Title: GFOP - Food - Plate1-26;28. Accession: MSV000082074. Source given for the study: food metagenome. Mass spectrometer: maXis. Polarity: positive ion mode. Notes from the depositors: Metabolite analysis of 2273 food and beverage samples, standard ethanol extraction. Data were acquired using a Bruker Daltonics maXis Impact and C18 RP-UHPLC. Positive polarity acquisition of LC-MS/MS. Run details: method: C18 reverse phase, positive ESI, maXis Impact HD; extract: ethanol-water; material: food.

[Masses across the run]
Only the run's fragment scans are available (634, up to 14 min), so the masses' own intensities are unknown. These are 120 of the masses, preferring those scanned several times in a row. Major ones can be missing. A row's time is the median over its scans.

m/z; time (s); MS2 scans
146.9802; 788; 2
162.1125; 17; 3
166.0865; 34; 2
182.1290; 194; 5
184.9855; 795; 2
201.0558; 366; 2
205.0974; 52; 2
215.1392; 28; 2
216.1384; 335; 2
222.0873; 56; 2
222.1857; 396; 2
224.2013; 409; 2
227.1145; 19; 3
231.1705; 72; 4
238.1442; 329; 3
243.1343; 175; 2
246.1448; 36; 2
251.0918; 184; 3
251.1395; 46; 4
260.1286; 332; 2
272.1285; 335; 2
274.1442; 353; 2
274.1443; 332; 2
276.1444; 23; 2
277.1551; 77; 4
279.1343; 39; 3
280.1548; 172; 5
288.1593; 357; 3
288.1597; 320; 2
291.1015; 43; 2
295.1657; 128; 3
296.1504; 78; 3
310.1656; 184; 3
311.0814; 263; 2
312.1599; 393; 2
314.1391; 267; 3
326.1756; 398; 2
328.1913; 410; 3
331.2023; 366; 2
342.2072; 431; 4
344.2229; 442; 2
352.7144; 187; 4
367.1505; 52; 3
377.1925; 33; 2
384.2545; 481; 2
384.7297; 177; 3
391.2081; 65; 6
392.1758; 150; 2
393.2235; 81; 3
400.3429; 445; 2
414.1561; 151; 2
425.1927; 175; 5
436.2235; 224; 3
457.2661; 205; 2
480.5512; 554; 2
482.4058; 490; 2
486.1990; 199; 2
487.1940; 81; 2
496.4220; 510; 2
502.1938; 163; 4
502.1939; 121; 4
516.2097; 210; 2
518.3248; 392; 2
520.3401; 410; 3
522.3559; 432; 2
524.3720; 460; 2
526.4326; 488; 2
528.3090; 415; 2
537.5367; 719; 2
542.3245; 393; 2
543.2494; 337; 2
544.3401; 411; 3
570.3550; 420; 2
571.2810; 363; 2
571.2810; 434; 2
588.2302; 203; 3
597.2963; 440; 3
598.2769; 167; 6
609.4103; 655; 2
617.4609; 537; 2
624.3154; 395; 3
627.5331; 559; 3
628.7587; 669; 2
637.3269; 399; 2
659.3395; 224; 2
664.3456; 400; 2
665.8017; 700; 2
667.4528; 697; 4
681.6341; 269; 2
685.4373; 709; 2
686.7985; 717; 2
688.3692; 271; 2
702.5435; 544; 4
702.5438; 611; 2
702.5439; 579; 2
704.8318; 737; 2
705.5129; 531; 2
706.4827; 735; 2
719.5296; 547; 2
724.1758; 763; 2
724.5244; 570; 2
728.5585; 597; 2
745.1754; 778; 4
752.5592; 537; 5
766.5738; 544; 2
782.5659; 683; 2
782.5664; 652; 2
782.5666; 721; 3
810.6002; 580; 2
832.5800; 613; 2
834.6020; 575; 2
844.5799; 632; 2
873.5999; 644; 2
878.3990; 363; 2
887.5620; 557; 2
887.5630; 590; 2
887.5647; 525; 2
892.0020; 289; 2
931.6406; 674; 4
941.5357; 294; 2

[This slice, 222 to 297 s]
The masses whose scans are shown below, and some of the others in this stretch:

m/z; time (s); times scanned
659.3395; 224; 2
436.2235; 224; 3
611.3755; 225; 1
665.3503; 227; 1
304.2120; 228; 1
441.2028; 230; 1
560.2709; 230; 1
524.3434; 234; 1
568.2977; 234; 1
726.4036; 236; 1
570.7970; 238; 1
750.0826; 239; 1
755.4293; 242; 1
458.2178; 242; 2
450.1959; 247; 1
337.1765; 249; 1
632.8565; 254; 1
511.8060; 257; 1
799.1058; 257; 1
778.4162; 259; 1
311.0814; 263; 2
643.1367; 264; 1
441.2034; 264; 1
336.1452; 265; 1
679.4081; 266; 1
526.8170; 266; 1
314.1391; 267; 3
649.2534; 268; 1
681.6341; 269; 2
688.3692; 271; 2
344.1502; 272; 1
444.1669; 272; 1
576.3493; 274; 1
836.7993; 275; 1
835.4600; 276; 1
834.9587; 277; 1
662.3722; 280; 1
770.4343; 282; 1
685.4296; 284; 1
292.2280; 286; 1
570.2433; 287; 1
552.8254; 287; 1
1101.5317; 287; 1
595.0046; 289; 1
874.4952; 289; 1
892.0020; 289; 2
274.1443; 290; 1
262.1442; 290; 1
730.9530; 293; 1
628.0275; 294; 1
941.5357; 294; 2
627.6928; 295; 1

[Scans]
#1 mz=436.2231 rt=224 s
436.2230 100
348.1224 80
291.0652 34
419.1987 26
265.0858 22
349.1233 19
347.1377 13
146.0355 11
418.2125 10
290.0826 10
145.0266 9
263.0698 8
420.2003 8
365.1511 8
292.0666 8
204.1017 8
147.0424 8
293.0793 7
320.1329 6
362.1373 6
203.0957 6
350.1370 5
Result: Ion C25H30N3O4+, likely [M+H]+ of C25H29N3O4; structure open.
Chance of each structure for C25H29N3O4 [M+H]+:
  28% Cadabicine, O=C1C=Cc2ccc(O)c(c2)Oc2ccc(cc2)C=CC(=O)NCCCNCCCCN1
  8% O=C1C=Cc2ccc(cc2)Oc2cc(ccc2O)C=CC(=O)NCCCNCCCCN1 (in silico)
  64% something else
Fragment ions:
  m/z 146.0355 C7H4N3O+
  m/z 204.1017 C12H14NO2+
  m/z 263.0698 C17H11O3+ loss of C8H19N3O
  m/z 265.0858 C17H13O3+ loss of C8H17N3O
  m/z 291.0652 C18H11O4+ loss of C7H19N3
  m/z 348.1224 C21H18NO4+ loss of C4H12N2
  m/z 365.1511 C21H21N2O4+ loss of C4H9N
  m/z 418.2125 C25H28N3O3+ loss of H2O
  m/z 436.2230 C25H30N3O4+ precursor

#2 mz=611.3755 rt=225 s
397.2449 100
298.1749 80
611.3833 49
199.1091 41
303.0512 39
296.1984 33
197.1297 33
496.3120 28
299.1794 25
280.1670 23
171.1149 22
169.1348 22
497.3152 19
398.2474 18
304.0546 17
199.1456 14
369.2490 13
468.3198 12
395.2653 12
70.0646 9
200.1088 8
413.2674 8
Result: Ion C29H51N6O8+, likely [M+H]+ of C29H50N6O8; structure open. Class: Polypeptides.
Chance of each structure for C29H50N6O8 [M+H]+:
  19% CC(C)C(NC(=O)C(NC(=O)C1CCCN1C(=O)C(N)C(C)O)C(C)C)C(=O)NC(C(=O)N1CCCC1C(=O)O)C(C)C (in silico)
  81% something else
Fragment ions:
  m/z 70.0646 C4H8N+
  m/z 280.1670 C16H24O4+•
  m/z 296.1984 C17H28O4+•
  m/z 298.1749 C12H22N6O3+•
  m/z 397.2449 C19H33N4O5+
  m/z 496.3120 C24H42N5O6+ loss of C5H9NO2
  m/z 611.3833 C29H51N6O8+ precursor

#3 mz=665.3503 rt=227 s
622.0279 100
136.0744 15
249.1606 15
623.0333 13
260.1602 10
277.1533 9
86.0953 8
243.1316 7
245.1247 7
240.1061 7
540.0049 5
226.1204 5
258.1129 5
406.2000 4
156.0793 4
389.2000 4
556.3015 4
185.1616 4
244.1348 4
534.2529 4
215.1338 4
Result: Composition C31H49N6O10+; not identified further. A better scan would help confirm this. Some main peaks are unassigned, so the spectrum may be mixed.

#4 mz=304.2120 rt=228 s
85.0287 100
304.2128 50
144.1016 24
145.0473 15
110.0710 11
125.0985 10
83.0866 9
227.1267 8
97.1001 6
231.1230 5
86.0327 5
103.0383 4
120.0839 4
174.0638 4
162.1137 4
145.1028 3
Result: Lipid: CAR 8:0;O (C15H29NO5, [M+H]+).
Fragment ions:
  m/z 83.0866 C6H11+
  m/z 85.0287 C4H5O2+
  m/z 103.0383 C4H7O3+
  m/z 144.1016 C7H14NO2+ loss of C8H16O3
  m/z 231.1230 C11H19O5+ loss of C4H11N
  m/z 304.2128 C15H30NO5+ precursor

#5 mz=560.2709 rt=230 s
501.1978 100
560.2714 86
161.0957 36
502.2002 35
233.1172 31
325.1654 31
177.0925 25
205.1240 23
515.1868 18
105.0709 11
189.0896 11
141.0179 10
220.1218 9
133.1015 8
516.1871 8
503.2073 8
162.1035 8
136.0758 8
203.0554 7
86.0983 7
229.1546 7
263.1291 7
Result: Losses from the precursor: C3H9N to 501.1978. Fragments with one fitting formula: 136.0758 C8H10NO+, 133.1015 C10H13+.

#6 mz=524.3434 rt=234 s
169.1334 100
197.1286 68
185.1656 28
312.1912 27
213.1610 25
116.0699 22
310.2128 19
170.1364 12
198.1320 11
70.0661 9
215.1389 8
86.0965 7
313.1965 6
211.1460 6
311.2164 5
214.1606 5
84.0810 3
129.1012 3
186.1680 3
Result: Tentatively CC(C)CC(NC(=O)C(N)C(C)C)C(=O)N1CCCC1C(=O)NC(C(=O)N1CCCC1C(=O)O)C(C)C or a related isomer (C26H45N5O6, [M+H]+). Class: Polypeptides.
Fragment ions:
  m/z 70.0661 C4H8N+
  m/z 86.0965 C5H12N+
  m/z 116.0699 C5H10NO2+
  m/z 169.1334 C9H17N2O+
  m/z 185.1656 C10H21N2O+
  m/z 197.1286 C10H17N2O2+
  m/z 215.1389 C10H19N2O3+
  m/z 310.2128 C16H28N3O3+
  m/z 312.1912 C15H26N3O4+

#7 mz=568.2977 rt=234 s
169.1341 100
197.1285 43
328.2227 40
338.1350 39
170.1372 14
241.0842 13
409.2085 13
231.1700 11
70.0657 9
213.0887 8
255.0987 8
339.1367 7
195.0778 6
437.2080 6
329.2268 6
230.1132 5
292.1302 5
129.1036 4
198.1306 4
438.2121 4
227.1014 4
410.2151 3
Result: Ion C26H42N5O9+, likely [M+H]+ of C26H41N5O9; structure open. Class: Polypeptides.
Chance of each structure for C26H41N5O9 [M+H]+:
  8% CC(C)CC(NC(=O)C(NC(=O)C1CCCN1C(=O)C(CCC(=O)O)NC(=O)C1CCC(=O)N1)C(C)C)C(=O)O (in silico)
  3% CCC(C)C(NC(=O)C(NC(=O)C1CCCN1C(=O)C(CCC(=O)O)NC(=O)C1CCC(=O)N1)C(C)C)C(=O)O (in silico)
  89% something else
Fragment ions:
  m/z 70.0657 C4H8N+
  m/z 169.1341 C9H17N2O+
  m/z 197.1285 C10H17N2O2+
  m/z 230.1132 C9H16N3O4+
  m/z 231.1700 C11H23N2O3+
  m/z 241.0842 C13H11N3O2+•
  m/z 255.0987 C11H15N2O5+
  m/z 292.1302 C14H18N3O4+
  m/z 328.2227 C16H30N3O4+
  m/z 338.1350 C15H20N3O6+
  m/z 409.2085 C19H29N4O6+ loss of C7H13NO3
  m/z 437.2080 C25H29N2O5+

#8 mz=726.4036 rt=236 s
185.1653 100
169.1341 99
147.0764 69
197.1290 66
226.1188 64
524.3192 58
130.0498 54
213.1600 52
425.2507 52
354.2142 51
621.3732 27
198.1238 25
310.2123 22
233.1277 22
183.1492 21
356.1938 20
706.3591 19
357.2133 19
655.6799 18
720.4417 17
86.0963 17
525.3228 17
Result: Fragments with one fitting formula: 169.1341 C9H17N2O+, 147.0764 C5H11N2O3+, 130.0498 C5H8NO3+, 86.0963 C5H12N+. Possible markers: 86.0963 (leucine or isoleucine immonium).

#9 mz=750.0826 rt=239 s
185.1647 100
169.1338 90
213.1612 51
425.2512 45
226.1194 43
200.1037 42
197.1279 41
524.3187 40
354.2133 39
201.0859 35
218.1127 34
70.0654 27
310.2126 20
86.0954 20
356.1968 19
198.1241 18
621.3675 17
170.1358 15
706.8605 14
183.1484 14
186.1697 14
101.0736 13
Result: Fragments with one fitting formula: 169.1338 C9H17N2O+, 70.0654 C4H8N+. Possible markers: 70.0654 (proline immonium).

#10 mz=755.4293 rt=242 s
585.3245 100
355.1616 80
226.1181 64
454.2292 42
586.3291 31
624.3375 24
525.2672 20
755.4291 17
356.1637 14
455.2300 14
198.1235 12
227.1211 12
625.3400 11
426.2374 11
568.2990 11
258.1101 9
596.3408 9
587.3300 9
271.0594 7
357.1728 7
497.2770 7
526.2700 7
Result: Ion C34H59N8O11+, likely [M+H]+ of C34H58N8O11; structure open.
Fragment ions:
  m/z 198.1235 C9H16N3O2+
  m/z 226.1181 C10H16N3O3+
  m/z 258.1101 C11H12N7O+
  m/z 357.1728 C10H25N6O8+
  m/z 525.2672 C23H37N6O8+
  m/z 568.2990 C26H42N5O9+ loss of C8H17N3O2
  m/z 585.3245 C26H45N6O9+ loss of C8H14N2O2
  m/z 596.3408 C27H46N7O8+ loss of C7H13NO3
  m/z 755.4291 C34H59N8O11+ precursor

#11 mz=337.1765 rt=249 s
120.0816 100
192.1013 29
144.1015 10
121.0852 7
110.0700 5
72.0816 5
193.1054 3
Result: Ion C17H25N2O5+, likely [M+H]+ of C17H24N2O5; structure open. Class: Carboxylic acids and derivatives.
Fragment ions:
  m/z 72.0816 C4H10N+
  m/z 120.0816 C8H10N+
  m/z 144.1015 C7H14NO2+ loss of C10H11NO3
  m/z 192.1013 C11H14NO2+ loss of C6H11NO3

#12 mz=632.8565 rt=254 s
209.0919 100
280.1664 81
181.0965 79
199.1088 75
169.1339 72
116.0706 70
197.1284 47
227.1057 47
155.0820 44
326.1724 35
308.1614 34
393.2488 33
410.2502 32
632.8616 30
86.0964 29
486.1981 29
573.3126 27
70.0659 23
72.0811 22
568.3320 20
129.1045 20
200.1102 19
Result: Fragments with one fitting formula: 169.1339 C9H17N2O+, 155.0820 C7H11N2O2+, 116.0706 C5H10NO2+, 86.0964 C5H12N+, 72.0811 C4H10N+. Possible markers: 86.0964 (leucine or isoleucine immonium).

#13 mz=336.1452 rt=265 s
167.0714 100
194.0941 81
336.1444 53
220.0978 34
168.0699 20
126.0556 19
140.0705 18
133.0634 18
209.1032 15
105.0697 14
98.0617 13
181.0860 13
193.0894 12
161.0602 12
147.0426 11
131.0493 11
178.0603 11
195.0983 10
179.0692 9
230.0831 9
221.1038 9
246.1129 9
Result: Best ion formula, uncertain: C17H22NO6+.
Fragment ions:
  m/z 105.0697 C8H9+
  m/z 131.0493 C9H7O+
  m/z 161.0602 C10H9O2+ loss of C7H13NO4
  m/z 167.0714 C9H11O3+ loss of C8H11NO3
  m/z 181.0860 C10H13O3+ loss of C7H9NO3
  m/z 193.0894 C14H11N+•
  m/z 194.0941 C11H14O3+•
  m/z 220.0978 C12H14NO3+ loss of C5H8O3
  m/z 246.1129 C14H16NO3+ loss of C3H6O3
  m/z 336.1444 C17H22NO6+ precursor

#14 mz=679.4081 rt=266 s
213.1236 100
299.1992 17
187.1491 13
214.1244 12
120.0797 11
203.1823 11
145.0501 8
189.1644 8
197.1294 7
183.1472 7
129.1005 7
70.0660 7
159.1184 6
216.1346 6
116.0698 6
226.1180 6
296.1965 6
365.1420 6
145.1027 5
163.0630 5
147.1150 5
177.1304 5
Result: Fragments with one fitting formula: 145.0501 C6H9O4+.

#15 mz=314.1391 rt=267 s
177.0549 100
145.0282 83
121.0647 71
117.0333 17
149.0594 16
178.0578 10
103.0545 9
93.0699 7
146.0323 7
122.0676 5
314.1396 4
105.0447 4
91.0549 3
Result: C18H19NO4, seen as [M+H]+. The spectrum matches feruloyltyramine, COc1cc(C=CC(=O)NCCc2ccc(O)cc2)ccc1O (MSI level 2). (Phenols).
Fragment ions:
  m/z 91.0549 C7H7+ benzyl/tropylium
  m/z 93.0699 C7H9+
  m/z 103.0545 C8H7+
  m/z 117.0333 C8H5O+ loss of C10H15NO3
  m/z 121.0647 C8H9O+ (*CCc1ccc(O)cc1)
  m/z 145.0282 C9H5O2+ loss of C9H15NO2
  m/z 149.0594 C9H9O2+ (*C=Cc1ccc(O)c(OC)c1)
  m/z 177.0549 C10H9O3+ feruloyl acylium
  m/z 314.1396 C18H20NO4+ precursor

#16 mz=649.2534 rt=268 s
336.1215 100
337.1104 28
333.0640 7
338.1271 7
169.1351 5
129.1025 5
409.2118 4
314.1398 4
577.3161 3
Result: Elutes with scan 15, and the two masses fit one molecule, C18H19NO4, as [M+H]+ there and [2M+Na]+ here. So this ion is probably C36H38N2NaO8+.
Fragment ions:
  m/z 129.1025 C6H13N2O+
  m/z 336.1215 C18H19NNaO4+
  m/z 337.1104 C23H15NO2+•

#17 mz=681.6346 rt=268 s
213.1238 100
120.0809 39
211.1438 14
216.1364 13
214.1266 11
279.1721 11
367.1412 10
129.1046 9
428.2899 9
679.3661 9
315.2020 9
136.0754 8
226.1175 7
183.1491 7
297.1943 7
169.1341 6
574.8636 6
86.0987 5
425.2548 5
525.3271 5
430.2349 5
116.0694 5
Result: Fragments with one fitting formula: 169.1341 C9H17N2O+, 120.0809 C8H10N+. Possible markers: 120.0809 (phenylalanine immonium).

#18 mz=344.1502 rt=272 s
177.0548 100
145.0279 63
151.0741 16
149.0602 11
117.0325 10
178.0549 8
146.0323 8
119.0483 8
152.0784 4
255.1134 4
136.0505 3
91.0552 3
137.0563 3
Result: Neutral formula C19H21NO5 ([M+H]+); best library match n-feruloyl-3-methoxytyramine, SMILES c1(O)ccc(CCN=C(O)C=Cc2ccc(O)c(OC)c2)cc1OC. (Phenylpropanoids and polyketides / Cinnamic acids and derivatives).
Fragment ions:
  m/z 119.0483 C8H7O+
  m/z 145.0279 C9H5O2+ loss of C10H17NO3
  m/z 149.0602 C9H9O2+ loss of C10H13NO3
  m/z 177.0548 C10H9O3+ loss of C9H13NO2

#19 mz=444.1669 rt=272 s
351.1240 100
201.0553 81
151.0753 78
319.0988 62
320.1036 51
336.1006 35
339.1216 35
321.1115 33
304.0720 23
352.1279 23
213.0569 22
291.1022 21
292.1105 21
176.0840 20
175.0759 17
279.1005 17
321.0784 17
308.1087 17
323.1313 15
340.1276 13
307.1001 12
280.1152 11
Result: Composition C23H26NO8+; not identified further.
Fragment ions:
  m/z 151.0753 C9H11O2+
  m/z 175.0759 C11H11O2+
  m/z 176.0840 C11H12O2+•
  m/z 201.0553 C12H9O3+
  m/z 291.1022 C19H15O3+ loss of C4H11NO5
  m/z 292.1105 C19H16O3+•
  m/z 307.1001 C22H13NO+•
  m/z 320.1036 C20H16O4+•
  m/z 321.1115 C20H17O4+ loss of C3H9NO4
  m/z 336.1006 C20H16O5+•
  m/z 351.1240 C21H19O5+ loss of C2H7NO3

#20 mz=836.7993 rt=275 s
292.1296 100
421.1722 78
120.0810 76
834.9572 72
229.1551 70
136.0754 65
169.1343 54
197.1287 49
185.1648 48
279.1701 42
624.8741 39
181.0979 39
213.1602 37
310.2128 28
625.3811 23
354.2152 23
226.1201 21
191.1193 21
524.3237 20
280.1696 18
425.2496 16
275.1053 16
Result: Fragments with one fitting formula: 169.1343 C9H17N2O+, 136.0754 C8H10NO+, 120.0810 C8H10N+. Possible markers: 136.0754 (tyrosine immonium), 120.0810 (phenylalanine immonium).

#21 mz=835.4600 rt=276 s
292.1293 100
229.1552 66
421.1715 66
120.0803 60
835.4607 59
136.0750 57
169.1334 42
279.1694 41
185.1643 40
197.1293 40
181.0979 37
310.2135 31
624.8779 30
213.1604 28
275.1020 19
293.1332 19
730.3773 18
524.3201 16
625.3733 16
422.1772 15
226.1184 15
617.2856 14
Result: Fragments with one fitting formula: 169.1334 C9H17N2O+, 120.0803 C8H10N+. Possible markers: 120.0803 (phenylalanine immonium).

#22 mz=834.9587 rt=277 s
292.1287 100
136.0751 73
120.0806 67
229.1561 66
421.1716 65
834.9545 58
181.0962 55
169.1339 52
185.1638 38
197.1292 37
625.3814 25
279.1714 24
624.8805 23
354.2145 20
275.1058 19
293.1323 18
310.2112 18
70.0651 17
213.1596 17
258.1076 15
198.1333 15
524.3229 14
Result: Fragments with one fitting formula: 169.1339 C9H17N2O+, 120.0806 C8H10N+, 70.0651 C4H8N+. Possible markers: 120.0806 (phenylalanine immonium), 70.0651 (proline immonium).

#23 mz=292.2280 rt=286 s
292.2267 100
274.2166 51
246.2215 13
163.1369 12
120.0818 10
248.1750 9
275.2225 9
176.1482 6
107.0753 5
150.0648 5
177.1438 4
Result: Ion C18H30NO2+, likely [M+H]+ of C18H29NO2; structure open. A better scan would help confirm this.
Fragment ions:
  m/z 120.0818 C8H10N+ loss of C10H20O2
  m/z 246.2215 C17H28N+ loss of CH2O2
  m/z 274.2166 C18H28NO+ loss of H2O
  m/z 292.2267 C18H30NO2+ precursor

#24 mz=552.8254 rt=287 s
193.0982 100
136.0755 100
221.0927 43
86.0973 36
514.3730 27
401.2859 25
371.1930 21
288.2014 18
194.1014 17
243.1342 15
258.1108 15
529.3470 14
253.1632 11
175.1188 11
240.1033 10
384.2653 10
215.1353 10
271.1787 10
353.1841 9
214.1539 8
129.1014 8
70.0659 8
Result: Fragments with one fitting formula: 136.0755 C8H10NO+. Possible markers: 136.0755 (tyrosine immonium).

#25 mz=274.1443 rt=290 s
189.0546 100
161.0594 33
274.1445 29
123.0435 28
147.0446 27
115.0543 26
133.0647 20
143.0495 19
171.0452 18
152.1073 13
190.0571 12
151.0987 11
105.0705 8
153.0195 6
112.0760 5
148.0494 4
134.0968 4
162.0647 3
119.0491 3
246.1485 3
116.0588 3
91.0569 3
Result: [M+H]+ of C16H19NO3; best candidate, uncertain: O=C(C=CC=Cc1ccc(O)c(O)c1)N1CCCCC1.
Chance of each structure for C16H19NO3 [M+H]+:
  65% O=C(C=CC=Cc1ccc(O)c(O)c1)N1CCCCC1
  3% O=C(C=CC=Cc1cccc(O)c1O)N1CCCCC1 (in silico)
  32% something else
Fragment ions:
  m/z 105.0705 C8H9+ loss of C8H11NO3
  m/z 112.0760 C6H10NO+ loss of C10H10O2
  m/z 115.0543 C9H7+ loss of C7H13NO3
  m/z 123.0435 C7H7O2+ loss of C9H13NO
  m/z 133.0647 C9H9O+ loss of C7H11NO2
  m/z 134.0968 C9H12N+ loss of C7H8O3
  m/z 143.0495 C10H7O+ loss of C6H13NO2
  m/z 147.0446 C9H7O2+ loss of C7H13NO
  m/z 151.0987 C9H13NO+•
  m/z 152.1073 C9H14NO+ loss of C7H6O2
  m/z 161.0594 C10H9O2+ loss of C6H11NO
  m/z 189.0546 C11H9O3+ loss of C5H11N
  m/z 274.1445 C16H20NO3+ precursor

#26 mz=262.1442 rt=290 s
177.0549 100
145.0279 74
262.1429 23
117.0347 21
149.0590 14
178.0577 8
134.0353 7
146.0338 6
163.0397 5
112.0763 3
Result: Composition C15H20NO3+; not identified further. Class: Cinnamic acids and derivatives.
Fragment ions:
  m/z 145.0279 C9H5O2+ loss of C6H15NO
  m/z 149.0590 C9H9O2+ loss of C6H11NO
  m/z 163.0397 C9H7O3+ loss of C6H13N
  m/z 177.0549 C10H9O3+ loss of C5H11N
  m/z 262.1429 C15H20NO3+ precursor

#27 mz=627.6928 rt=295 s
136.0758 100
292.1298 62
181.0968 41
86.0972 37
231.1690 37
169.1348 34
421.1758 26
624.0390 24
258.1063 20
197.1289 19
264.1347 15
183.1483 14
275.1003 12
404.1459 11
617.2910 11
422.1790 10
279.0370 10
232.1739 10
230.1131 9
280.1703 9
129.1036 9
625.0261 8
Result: Fragments with one fitting formula: 136.0758 C8H10NO+. Possible markers: 136.0758 (tyrosine immonium).

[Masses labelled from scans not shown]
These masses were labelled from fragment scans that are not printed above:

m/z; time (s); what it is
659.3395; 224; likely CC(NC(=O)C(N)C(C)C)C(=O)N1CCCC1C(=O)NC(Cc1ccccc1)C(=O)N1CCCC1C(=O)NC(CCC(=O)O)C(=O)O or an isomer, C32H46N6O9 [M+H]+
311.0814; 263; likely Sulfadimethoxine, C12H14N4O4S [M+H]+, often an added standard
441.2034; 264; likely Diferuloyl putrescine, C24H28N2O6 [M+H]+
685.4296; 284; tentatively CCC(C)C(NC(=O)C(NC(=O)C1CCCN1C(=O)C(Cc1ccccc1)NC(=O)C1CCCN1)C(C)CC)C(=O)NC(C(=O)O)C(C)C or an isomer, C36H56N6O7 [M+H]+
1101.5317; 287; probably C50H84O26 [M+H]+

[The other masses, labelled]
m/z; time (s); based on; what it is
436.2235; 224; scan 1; probably C25H29N3O4 [M+H]+
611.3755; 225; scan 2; probably C29H50N6O8 [M+H]+
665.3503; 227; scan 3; probably C31H49N6O10+ (the spectrum may be mixed)
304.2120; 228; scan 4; CAR 8:0;O, C15H29NO5 [M+H]+
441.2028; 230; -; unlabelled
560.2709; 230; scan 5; unlabelled
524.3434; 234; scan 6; tentatively CC(C)CC(NC(=O)C(N)C(C)C)C(=O)N1CCCC1C(=O)NC(C(=O)N1CCCC1C(=O)O)C(C)C or an isomer, C26H45N5O6 [M+H]+
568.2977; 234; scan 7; probably C26H41N5O9 [M+H]+
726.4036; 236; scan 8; unlabelled
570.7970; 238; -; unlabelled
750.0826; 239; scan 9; unlabelled
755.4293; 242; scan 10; probably C34H58N8O11 [M+H]+
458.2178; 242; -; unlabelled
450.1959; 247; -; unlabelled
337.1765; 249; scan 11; probably C17H24N2O5 [M+H]+
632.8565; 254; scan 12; unlabelled
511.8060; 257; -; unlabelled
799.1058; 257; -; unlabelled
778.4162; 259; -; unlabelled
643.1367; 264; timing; probably [2M+Na]+ of the molecule that gives 311.0814 (likely Sulfadimethoxine), often an added standard
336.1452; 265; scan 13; tentatively C17H22NO6+
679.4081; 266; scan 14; unlabelled
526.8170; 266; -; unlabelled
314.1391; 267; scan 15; putatively feruloyltyramine, C18H19NO4 [M+H]+
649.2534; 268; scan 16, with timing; probably [2M+Na]+ of the molecule that gives 314.1391 (putatively feruloyltyramine)
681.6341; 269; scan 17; unlabelled
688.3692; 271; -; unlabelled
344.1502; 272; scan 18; putatively n-feruloyl-3-methoxytyramine, C19H21NO5 [M+H]+
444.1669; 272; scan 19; C23H26NO8+
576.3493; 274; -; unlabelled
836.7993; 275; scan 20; unlabelled
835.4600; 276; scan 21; unlabelled
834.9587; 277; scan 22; unlabelled
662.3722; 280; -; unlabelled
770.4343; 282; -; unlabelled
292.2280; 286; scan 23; probably C18H29NO2 [M+H]+
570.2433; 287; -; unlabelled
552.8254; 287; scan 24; unlabelled
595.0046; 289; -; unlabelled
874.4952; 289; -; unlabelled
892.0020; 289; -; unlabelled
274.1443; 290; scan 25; tentatively O=C(C=CC=Cc1ccc(O)c(O)c1)N1CCCCC1, C16H19NO3 [M+H]+
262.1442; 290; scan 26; C15H20NO3+
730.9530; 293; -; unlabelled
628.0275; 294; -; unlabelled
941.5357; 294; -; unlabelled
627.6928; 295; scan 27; unlabelled

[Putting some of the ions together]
- At 263 s, 2 masses probably come from one molecule, likely Sulfadimethoxine (C12H14N4O4S), often an added standard: 311.0814 [M+H]+ and 643.1367 [2M+Na]+.
- At 267 s, 2 masses probably come from one molecule, putatively feruloyltyramine (C18H19NO4): 314.1391 [M+H]+ and 649.2534 [2M+Na]+.